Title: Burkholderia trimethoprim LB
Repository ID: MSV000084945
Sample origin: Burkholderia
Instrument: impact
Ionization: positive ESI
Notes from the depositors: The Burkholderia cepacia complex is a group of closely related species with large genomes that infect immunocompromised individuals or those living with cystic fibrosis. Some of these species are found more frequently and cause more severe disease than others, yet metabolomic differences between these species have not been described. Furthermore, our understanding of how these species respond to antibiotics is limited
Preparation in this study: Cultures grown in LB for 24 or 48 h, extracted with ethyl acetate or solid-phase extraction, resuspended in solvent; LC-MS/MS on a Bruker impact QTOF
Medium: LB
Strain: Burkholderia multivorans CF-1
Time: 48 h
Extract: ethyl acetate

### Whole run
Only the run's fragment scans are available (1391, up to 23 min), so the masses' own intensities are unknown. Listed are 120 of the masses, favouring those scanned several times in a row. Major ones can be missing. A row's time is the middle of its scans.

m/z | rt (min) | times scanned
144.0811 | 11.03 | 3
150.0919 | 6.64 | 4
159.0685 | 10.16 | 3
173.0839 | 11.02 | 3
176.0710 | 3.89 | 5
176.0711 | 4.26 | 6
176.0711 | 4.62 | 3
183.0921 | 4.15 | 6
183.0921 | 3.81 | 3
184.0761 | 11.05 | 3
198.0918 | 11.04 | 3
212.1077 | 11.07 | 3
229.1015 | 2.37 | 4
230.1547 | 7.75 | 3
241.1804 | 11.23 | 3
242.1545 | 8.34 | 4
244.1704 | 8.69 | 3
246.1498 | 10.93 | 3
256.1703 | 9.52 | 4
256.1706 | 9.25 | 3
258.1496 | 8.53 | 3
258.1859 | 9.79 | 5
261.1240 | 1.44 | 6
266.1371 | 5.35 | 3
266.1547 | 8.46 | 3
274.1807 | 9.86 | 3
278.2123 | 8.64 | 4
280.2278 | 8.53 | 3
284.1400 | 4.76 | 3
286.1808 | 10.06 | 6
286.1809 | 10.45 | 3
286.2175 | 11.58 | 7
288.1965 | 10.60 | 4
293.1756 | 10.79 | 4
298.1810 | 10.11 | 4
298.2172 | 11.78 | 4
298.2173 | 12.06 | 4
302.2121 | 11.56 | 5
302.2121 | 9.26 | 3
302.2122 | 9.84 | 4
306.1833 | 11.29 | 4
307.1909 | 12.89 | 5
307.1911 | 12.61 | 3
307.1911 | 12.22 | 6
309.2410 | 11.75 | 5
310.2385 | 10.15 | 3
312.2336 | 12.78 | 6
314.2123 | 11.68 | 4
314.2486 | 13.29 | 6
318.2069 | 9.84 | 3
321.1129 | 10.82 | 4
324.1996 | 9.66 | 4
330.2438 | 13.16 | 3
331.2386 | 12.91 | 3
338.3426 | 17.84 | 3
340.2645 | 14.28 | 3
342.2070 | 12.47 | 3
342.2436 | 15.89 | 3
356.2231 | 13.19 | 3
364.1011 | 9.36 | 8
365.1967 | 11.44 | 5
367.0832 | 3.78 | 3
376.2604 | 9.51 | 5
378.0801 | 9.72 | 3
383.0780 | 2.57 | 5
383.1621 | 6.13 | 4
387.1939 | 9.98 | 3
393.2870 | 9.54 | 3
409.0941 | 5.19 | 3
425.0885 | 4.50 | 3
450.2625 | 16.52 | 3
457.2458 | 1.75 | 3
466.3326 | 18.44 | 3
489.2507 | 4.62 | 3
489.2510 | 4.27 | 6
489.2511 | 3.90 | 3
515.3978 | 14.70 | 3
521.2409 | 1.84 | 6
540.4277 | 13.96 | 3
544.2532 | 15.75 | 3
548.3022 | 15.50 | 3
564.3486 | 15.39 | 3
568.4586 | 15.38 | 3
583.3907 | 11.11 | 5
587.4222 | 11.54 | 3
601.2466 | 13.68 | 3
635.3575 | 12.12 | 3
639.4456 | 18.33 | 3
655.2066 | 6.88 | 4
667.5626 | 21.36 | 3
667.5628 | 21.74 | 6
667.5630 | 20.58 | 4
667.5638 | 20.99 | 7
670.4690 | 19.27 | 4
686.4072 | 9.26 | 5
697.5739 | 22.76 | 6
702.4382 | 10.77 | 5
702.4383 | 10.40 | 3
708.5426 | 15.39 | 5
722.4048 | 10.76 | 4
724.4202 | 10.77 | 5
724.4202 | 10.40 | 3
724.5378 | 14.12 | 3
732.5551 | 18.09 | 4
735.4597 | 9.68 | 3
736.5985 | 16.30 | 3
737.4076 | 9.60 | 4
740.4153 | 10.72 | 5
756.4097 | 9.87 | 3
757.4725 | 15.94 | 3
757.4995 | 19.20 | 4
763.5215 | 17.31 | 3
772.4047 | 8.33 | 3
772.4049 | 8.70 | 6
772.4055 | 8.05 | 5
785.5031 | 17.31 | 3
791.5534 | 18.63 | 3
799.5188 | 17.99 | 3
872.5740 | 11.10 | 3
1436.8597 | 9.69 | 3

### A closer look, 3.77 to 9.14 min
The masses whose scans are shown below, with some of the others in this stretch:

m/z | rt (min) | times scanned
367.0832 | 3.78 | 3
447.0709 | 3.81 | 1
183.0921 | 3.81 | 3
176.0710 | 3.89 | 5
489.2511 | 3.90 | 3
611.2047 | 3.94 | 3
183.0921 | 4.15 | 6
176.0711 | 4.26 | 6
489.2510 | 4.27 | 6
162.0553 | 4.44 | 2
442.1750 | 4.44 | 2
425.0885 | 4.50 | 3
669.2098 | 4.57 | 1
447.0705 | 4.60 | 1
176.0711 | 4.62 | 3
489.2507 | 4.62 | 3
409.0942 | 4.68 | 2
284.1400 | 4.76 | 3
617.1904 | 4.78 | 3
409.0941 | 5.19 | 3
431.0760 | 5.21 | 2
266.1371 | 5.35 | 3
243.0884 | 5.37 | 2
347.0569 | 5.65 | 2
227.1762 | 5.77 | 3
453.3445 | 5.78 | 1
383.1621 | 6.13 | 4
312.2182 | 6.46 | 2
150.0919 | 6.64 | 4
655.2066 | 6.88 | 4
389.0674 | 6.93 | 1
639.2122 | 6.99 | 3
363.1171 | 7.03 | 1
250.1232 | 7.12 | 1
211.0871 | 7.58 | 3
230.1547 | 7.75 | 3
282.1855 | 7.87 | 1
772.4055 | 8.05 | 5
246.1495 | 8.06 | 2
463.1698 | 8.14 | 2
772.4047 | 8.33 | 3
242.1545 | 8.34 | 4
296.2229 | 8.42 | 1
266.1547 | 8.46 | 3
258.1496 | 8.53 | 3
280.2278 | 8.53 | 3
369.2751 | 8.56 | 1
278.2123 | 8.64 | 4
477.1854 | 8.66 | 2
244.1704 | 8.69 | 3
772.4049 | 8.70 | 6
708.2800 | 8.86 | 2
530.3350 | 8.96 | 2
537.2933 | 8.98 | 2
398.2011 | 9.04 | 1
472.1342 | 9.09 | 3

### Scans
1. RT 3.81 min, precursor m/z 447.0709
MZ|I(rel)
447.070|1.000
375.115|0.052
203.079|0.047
The ion is C16H22Cl2N2NaO7+. Another ion of the same compound would help confirm this.

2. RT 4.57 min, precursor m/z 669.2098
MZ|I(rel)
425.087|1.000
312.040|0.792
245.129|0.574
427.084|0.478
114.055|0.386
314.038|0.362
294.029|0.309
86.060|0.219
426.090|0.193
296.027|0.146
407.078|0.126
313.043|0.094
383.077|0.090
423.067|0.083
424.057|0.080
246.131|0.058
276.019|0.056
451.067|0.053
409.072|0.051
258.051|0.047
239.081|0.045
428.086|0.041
By mass alone: 114.055 C5H8NO2+, 86.060 C4H8NO+. No formula scored well. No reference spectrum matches.

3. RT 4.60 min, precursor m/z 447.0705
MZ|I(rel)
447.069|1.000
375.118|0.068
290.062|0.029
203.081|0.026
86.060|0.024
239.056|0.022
The ion is C16H22Cl2N2NaO7+. Another ion of the same compound would help confirm this.

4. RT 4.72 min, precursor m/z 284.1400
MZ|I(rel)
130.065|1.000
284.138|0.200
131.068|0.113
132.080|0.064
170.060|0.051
[M+H]+ of C16H17N3O2: cyclo(L-Trp-L-Pro), O=C1NC(Cc2c[nH]c3ccccc23)C(=O)N2CCCC12, or an isomer much like it. Estimated probability 0.98. Likely class: Carboxylic acids and derivatives.
Annotated peaks:
- 130.065 C9H8N+
- 132.080 C9H10N+
- 170.060 C11H8NO+
- 284.138 C16H18N3O2+ precursor

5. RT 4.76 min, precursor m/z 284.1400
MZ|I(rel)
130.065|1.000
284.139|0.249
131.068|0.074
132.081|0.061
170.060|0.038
[M+H]+ of C16H17N3O2: cyclo(L-Trp-L-Pro), O=C1NC(Cc2c[nH]c3ccccc23)C(=O)N2CCCC12, or an isomer much like it. Estimated probability 0.98. Likely class: Carboxylic acids and derivatives.
Annotated peaks:
- 130.065 C9H8N+
- 132.081 C9H10N+
- 284.139 C16H18N3O2+ precursor

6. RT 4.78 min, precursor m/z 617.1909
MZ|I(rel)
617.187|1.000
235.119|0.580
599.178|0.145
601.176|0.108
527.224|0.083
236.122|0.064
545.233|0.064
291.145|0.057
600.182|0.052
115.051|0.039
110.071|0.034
Level 4: C26H31F3N4O8S | [M+H]+.
Annotated peaks:
- 110.071 C5H8N3+
- 115.051 C4H7N2O2+
- 527.224 C25H32F3N3O6+•
- 599.178 C26H30F3N4O7S+ (H2O lost)
- 617.187 C26H32F3N4O8S+ precursor

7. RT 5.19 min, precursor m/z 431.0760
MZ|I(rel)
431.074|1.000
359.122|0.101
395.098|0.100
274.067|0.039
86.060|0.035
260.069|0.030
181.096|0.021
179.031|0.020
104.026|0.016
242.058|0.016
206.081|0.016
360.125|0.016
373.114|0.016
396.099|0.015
Likely formula C16H22Cl2N2O6 ([M+Na]+, ion C16H22Cl2N2NaO6+). Estimated probability 0.77.
Annotated peaks:
- 86.060 C4H8NO+
- 104.026 C4H7ClN+
- 181.096 C7H14N2NaO2+
- 206.081 C11H12NO3+
- 242.058 C11H13ClNO3+
- 395.098 C16H21ClN2NaO6+ (HCl lost)
- 431.074 C16H22Cl2N2NaO6+ precursor

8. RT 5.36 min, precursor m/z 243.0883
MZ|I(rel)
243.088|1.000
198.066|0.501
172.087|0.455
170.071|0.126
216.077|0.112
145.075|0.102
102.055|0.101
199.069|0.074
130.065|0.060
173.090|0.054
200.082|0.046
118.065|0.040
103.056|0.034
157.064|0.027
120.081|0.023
[M+H]+, C12H10N4O2, Cc1cc2nc3[nH]c(=O)[nH]c(=O)c3nc2cc1C, lumichrome [level 2].
Annotated peaks:
- 118.065 C8H8N+
- 130.065 C9H8N+
- 145.075 C9H9N2+ (C3H2N2O2 lost)
- 170.071 C10H8N3+ (C2H3NO2 lost)
- 172.087 C10H10N3+ (C2HNO2 lost)
- 198.066 C11H8N3O+ (CH3NO lost)
- 200.082 C11H10N3O+ (HNCO lost)
- 216.077 C11H10N3O2+ (HCN lost)
- 243.088 C12H11N4O2+ precursor

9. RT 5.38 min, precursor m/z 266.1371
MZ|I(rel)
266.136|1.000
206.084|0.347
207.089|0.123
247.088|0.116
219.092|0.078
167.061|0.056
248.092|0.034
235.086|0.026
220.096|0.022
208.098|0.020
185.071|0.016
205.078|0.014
The ion is C12H21NNaO4+. Another ion of the same compound would help confirm this.

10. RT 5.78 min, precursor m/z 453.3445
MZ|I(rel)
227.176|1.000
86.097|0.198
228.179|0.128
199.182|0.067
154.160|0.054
Likely formula C12H22N2O2 ([2M+H]+, ion C24H45N4O4+). Another ion of the same compound would help confirm this. Estimated probability 0.86.
Annotated peaks:
- 86.097 C5H12N+
- 154.160 C10H20N+
- 199.182 C11H23N2O+
- 227.176 C12H23N2O2+

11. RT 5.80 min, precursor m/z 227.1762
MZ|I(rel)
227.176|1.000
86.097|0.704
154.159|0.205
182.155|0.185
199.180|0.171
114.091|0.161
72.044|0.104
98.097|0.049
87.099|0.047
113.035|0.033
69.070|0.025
Comes out with scan 10, and together they fit one molecule, C12H22N2O2, as [2M+H]+ there and [M+H]+ here. The ion is then C12H23N2O2+.
Annotated peaks:
- 72.044 C3H6NO+
- 86.097 C5H12N+
- 98.097 C6H12N+
- 113.035 C4H5N2O2+
- 114.091 C6H12NO+
- 154.159 C10H20N+ (C2H3NO2 lost)
- 182.155 C11H20NO+ (CH3NO lost)
- 199.180 C11H23N2O+ (CO lost)
- 227.176 C12H23N2O2+ precursor

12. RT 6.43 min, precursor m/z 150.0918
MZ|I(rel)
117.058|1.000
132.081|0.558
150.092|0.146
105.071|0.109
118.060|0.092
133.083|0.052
Likely formula C9H11NO ([M+H]+, ion C9H12NO+). Estimated probability 1.00.
Annotated peaks:
- 105.071 C8H9+ (CH3NO lost)
- 117.058 C8H7N+•
- 132.081 C9H10N+ (H2O lost)
- 150.092 C9H12NO+ precursor
Chance of each structure for C9H11NO [M+H]+:
- 37% Cathinone, CC(N)C(=O)c1ccccc1
- 5% 2-amino-1-(4-methylphenyl)ethanone, Cc1ccc(C(=O)CN)cc1
- 4% 2-(methylamino)-1-phenylethanone, CNCC(=O)c1ccccc1
- 54% none of these

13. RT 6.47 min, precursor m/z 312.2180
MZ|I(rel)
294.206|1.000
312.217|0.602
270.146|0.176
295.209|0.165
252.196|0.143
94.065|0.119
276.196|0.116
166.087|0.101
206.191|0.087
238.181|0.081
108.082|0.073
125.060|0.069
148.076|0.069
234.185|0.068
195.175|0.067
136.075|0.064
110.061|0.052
The ion is C17H30NO4+. Estimated probability 0.99.
Annotated peaks:
- 94.065 C6H8N+
- 108.082 C7H10N+
- 125.060 C7H9O2+
- 136.075 C8H10NO+
- 148.076 C9H10NO+
- 166.087 C9H12NO2+
- 195.175 C13H23O+
- 206.191 C14H24N+
- 234.185 C15H24NO+ (C2H6O3 lost)
- 238.181 C14H24NO2+ (C3H6O2 lost)
- 252.196 C15H26NO2+ (C2H4O2 lost)
- 276.196 C17H26NO2+ (2 H2O lost)
- 294.206 C17H28NO3+ (H2O lost)
- 312.217 C17H30NO4+ precursor

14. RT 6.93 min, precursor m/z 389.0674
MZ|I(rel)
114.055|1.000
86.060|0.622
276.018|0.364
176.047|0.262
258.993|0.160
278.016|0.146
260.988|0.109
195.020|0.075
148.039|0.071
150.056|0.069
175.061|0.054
Likely formula C16H18Cl2N2O5 ([M+H]+, ion C16H19Cl2N2O5+). Estimated probability 0.76.
Annotated peaks:
- 86.060 C4H8NO+
- 114.055 C5H8NO2+
- 148.039 C8H6NO2+
- 150.056 C8H8NO2+
- 176.047 C7H11ClNO2+
- 195.020 C10H8ClO2+
- 258.993 C11H9Cl2O3+
- 276.018 C11H12Cl2NO3+

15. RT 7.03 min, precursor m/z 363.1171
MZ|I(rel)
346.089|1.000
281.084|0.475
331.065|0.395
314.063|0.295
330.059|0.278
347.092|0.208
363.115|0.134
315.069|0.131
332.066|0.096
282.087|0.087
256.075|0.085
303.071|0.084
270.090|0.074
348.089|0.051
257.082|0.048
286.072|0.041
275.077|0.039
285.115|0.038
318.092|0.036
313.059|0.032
Ion formula probably C21H19N2O2S+. Estimated probability 0.64.
Annotated peaks:
- 281.084 C20H11NO+•
- 314.063 C20H12NOS+
- 346.089 C21H16NO2S+ (NH3 lost)
- 363.115 C21H19N2O2S+ precursor

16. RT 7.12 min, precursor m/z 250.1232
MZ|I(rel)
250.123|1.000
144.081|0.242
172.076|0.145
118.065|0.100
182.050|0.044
Likely formula C17H15NO ([M+H]+, ion C17H16NO+). Estimated probability 0.88.
Annotated peaks:
- 118.065 C8H8N+
- 144.081 C10H10N+
- 172.076 C11H10NO+ (C6H6 lost)
- 250.123 C17H16NO+ precursor

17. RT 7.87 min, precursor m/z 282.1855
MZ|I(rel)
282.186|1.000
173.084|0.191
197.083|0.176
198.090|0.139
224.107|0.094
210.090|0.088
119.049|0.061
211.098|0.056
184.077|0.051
Likely formula C19H23NO ([M+H]+, ion C19H24NO+). Estimated probability 0.90. Likely class: Quinolines and derivatives.
Annotated peaks:
- 119.049 C8H7O+
- 173.084 C11H11NO+•
- 184.077 C12H10NO+ (C7H14 lost)
- 197.083 C13H11NO+•
- 224.107 C15H14NO+ (C4H10 lost)
- 282.186 C19H24NO+ precursor
Chance of each structure:
- 16% CCCCC=CC=CCc1[nH]c2ccccc2c(=O)c1C as [M+H]+ (in silico)
- 4% 1-hydroxy-3-methyl-2-[(E)-non-2-enyl]quinolin-4-one, CCCCCCC=CCc1c(C)c(=O)c2ccccc2n1O as [M+H-H2O]+
- 80% none of these

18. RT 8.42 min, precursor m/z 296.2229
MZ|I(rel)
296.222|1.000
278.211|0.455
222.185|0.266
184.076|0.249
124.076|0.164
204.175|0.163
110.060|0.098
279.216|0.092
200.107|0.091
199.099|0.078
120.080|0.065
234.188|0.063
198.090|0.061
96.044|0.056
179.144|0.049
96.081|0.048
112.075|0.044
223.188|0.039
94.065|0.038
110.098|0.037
Losses from the precursor: H2O to 278.211. By mass alone: 124.076 C7H10NO+, 120.080 C8H10N+, 110.060 C6H8NO+, 96.081 C6H10N+, 94.065 C6H8N+. No formula scored well. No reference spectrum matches.

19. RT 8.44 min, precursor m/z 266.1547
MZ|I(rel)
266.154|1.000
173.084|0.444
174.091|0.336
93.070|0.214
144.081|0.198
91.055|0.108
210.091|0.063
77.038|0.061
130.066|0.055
Likely formula C18H19NO ([M+H]+, ion C18H20NO+). Estimated probability 0.87. Likely class: Quinolines and derivatives.
Annotated peaks:
- 77.038 C6H5+
- 91.055 C7H7+
- 93.070 C7H9+
- 130.066 C9H8N+
- 144.081 C10H10N+
- 173.084 C11H11NO+•
- 174.091 C11H12NO+ (C7H8 lost)
- 210.091 C14H12NO+ (C4H8 lost)
- 266.154 C18H20NO+ precursor

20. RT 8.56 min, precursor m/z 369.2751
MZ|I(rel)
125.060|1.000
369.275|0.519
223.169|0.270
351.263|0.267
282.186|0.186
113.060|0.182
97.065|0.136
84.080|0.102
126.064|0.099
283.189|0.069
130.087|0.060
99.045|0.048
Likely formula C20H36N2O4 ([M+H]+, ion C20H37N2O4+). Estimated probability 0.76.
Annotated peaks:
- 84.080 C5H10N+
- 97.065 C6H9O+
- 99.045 C5H7O2+
- 113.060 C6H9O2+
- 125.060 C7H9O2+
- 130.087 C6H12NO2+
- 223.169 C14H23O2+
- 369.275 C20H37N2O4+ precursor

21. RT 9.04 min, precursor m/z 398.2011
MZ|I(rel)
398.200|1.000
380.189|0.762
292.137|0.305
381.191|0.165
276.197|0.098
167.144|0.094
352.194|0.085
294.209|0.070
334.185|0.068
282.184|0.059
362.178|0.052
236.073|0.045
Losses from the precursor: H2O to 380.189, CH2O2 to 352.194. By mass alone: 167.144 C11H19O+. Formula candidates: C20H32NO5S+, score 0.40. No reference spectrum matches.

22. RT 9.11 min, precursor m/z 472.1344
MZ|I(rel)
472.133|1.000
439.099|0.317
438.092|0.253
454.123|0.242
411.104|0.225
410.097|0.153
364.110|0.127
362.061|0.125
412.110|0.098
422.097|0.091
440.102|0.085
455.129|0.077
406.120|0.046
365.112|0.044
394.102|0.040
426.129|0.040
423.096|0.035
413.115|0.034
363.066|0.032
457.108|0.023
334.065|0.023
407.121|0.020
Losses from the precursor: H2O to 454.123, CH2O2 to 426.129. Formula candidates: C26H22N3O4S+, score 0.29. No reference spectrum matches.

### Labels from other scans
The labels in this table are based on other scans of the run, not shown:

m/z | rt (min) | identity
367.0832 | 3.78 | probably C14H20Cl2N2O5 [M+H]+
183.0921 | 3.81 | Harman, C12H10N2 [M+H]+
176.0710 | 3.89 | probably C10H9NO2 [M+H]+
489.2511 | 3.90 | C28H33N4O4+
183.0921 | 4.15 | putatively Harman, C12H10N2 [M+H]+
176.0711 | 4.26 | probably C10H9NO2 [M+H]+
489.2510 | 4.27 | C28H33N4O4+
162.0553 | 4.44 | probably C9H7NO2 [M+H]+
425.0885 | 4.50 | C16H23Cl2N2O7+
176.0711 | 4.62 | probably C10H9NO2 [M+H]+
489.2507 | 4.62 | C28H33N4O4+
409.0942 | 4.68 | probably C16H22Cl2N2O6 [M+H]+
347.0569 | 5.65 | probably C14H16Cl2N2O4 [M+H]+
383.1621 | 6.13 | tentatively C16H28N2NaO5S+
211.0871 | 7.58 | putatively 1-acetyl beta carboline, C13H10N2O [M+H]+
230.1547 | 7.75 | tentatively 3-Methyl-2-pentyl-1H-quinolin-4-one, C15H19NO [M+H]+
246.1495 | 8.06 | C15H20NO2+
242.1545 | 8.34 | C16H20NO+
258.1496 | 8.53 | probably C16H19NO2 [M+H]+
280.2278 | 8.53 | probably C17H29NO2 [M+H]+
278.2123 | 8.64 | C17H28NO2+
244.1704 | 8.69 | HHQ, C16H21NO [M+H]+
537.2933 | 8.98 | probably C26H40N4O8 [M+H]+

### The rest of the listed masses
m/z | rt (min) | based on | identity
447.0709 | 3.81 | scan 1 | probably C16H22Cl2N2NaO7+
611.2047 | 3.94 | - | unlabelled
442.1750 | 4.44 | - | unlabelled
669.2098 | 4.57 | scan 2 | unlabelled
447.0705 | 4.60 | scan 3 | probably C16H22Cl2N2NaO7+
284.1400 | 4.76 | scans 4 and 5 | cyclo(L-Trp-L-Pro) or an isomer, C16H17N3O2 [M+H]+
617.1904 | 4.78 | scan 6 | probably C26H31F3N4O8S [M+H]+
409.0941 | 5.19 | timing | probably [M+H]+ of the molecule that gives 431.0760 (C16H22Cl2N2O6)
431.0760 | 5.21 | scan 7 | probably C16H22Cl2N2O6 [M+Na]+
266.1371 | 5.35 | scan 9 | probably C12H21NNaO4+
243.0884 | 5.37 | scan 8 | putatively lumichrome, C12H10N4O2 [M+H]+
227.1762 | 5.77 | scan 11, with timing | probably [M+H]+ of the molecule that gives 453.3445 (C12H22N2O2)
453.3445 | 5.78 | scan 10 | probably C12H22N2O2 [2M+H]+
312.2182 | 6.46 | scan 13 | C17H30NO4+
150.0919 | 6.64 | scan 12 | probably C9H11NO [M+H]+
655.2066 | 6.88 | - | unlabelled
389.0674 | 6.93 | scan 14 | probably C16H18Cl2N2O5 [M+H]+
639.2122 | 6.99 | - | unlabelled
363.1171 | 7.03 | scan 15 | tentatively C21H19N2O2S+
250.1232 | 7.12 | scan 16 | probably C17H15NO [M+H]+
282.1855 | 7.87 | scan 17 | probably C19H23NO [M+H]+
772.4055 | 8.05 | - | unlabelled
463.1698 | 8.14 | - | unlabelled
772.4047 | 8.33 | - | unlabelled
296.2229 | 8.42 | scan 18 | unlabelled
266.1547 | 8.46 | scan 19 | probably C18H19NO [M+H]+
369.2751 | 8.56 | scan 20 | probably C20H36N2O4 [M+H]+
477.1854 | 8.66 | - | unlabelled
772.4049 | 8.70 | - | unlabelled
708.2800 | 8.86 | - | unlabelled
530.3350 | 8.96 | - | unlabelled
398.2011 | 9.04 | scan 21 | unlabelled
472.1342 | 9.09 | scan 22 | unlabelled

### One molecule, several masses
- At 5.21 min, 2 masses probably come from one molecule, C16H22Cl2N2O6: 431.0760 [M+Na]+ and 409.0941 [M+H]+.
- At 5.78 min, 2 masses probably come from one molecule, C12H22N2O2: 453.3445 [2M+H]+ and 227.1762 [M+H]+.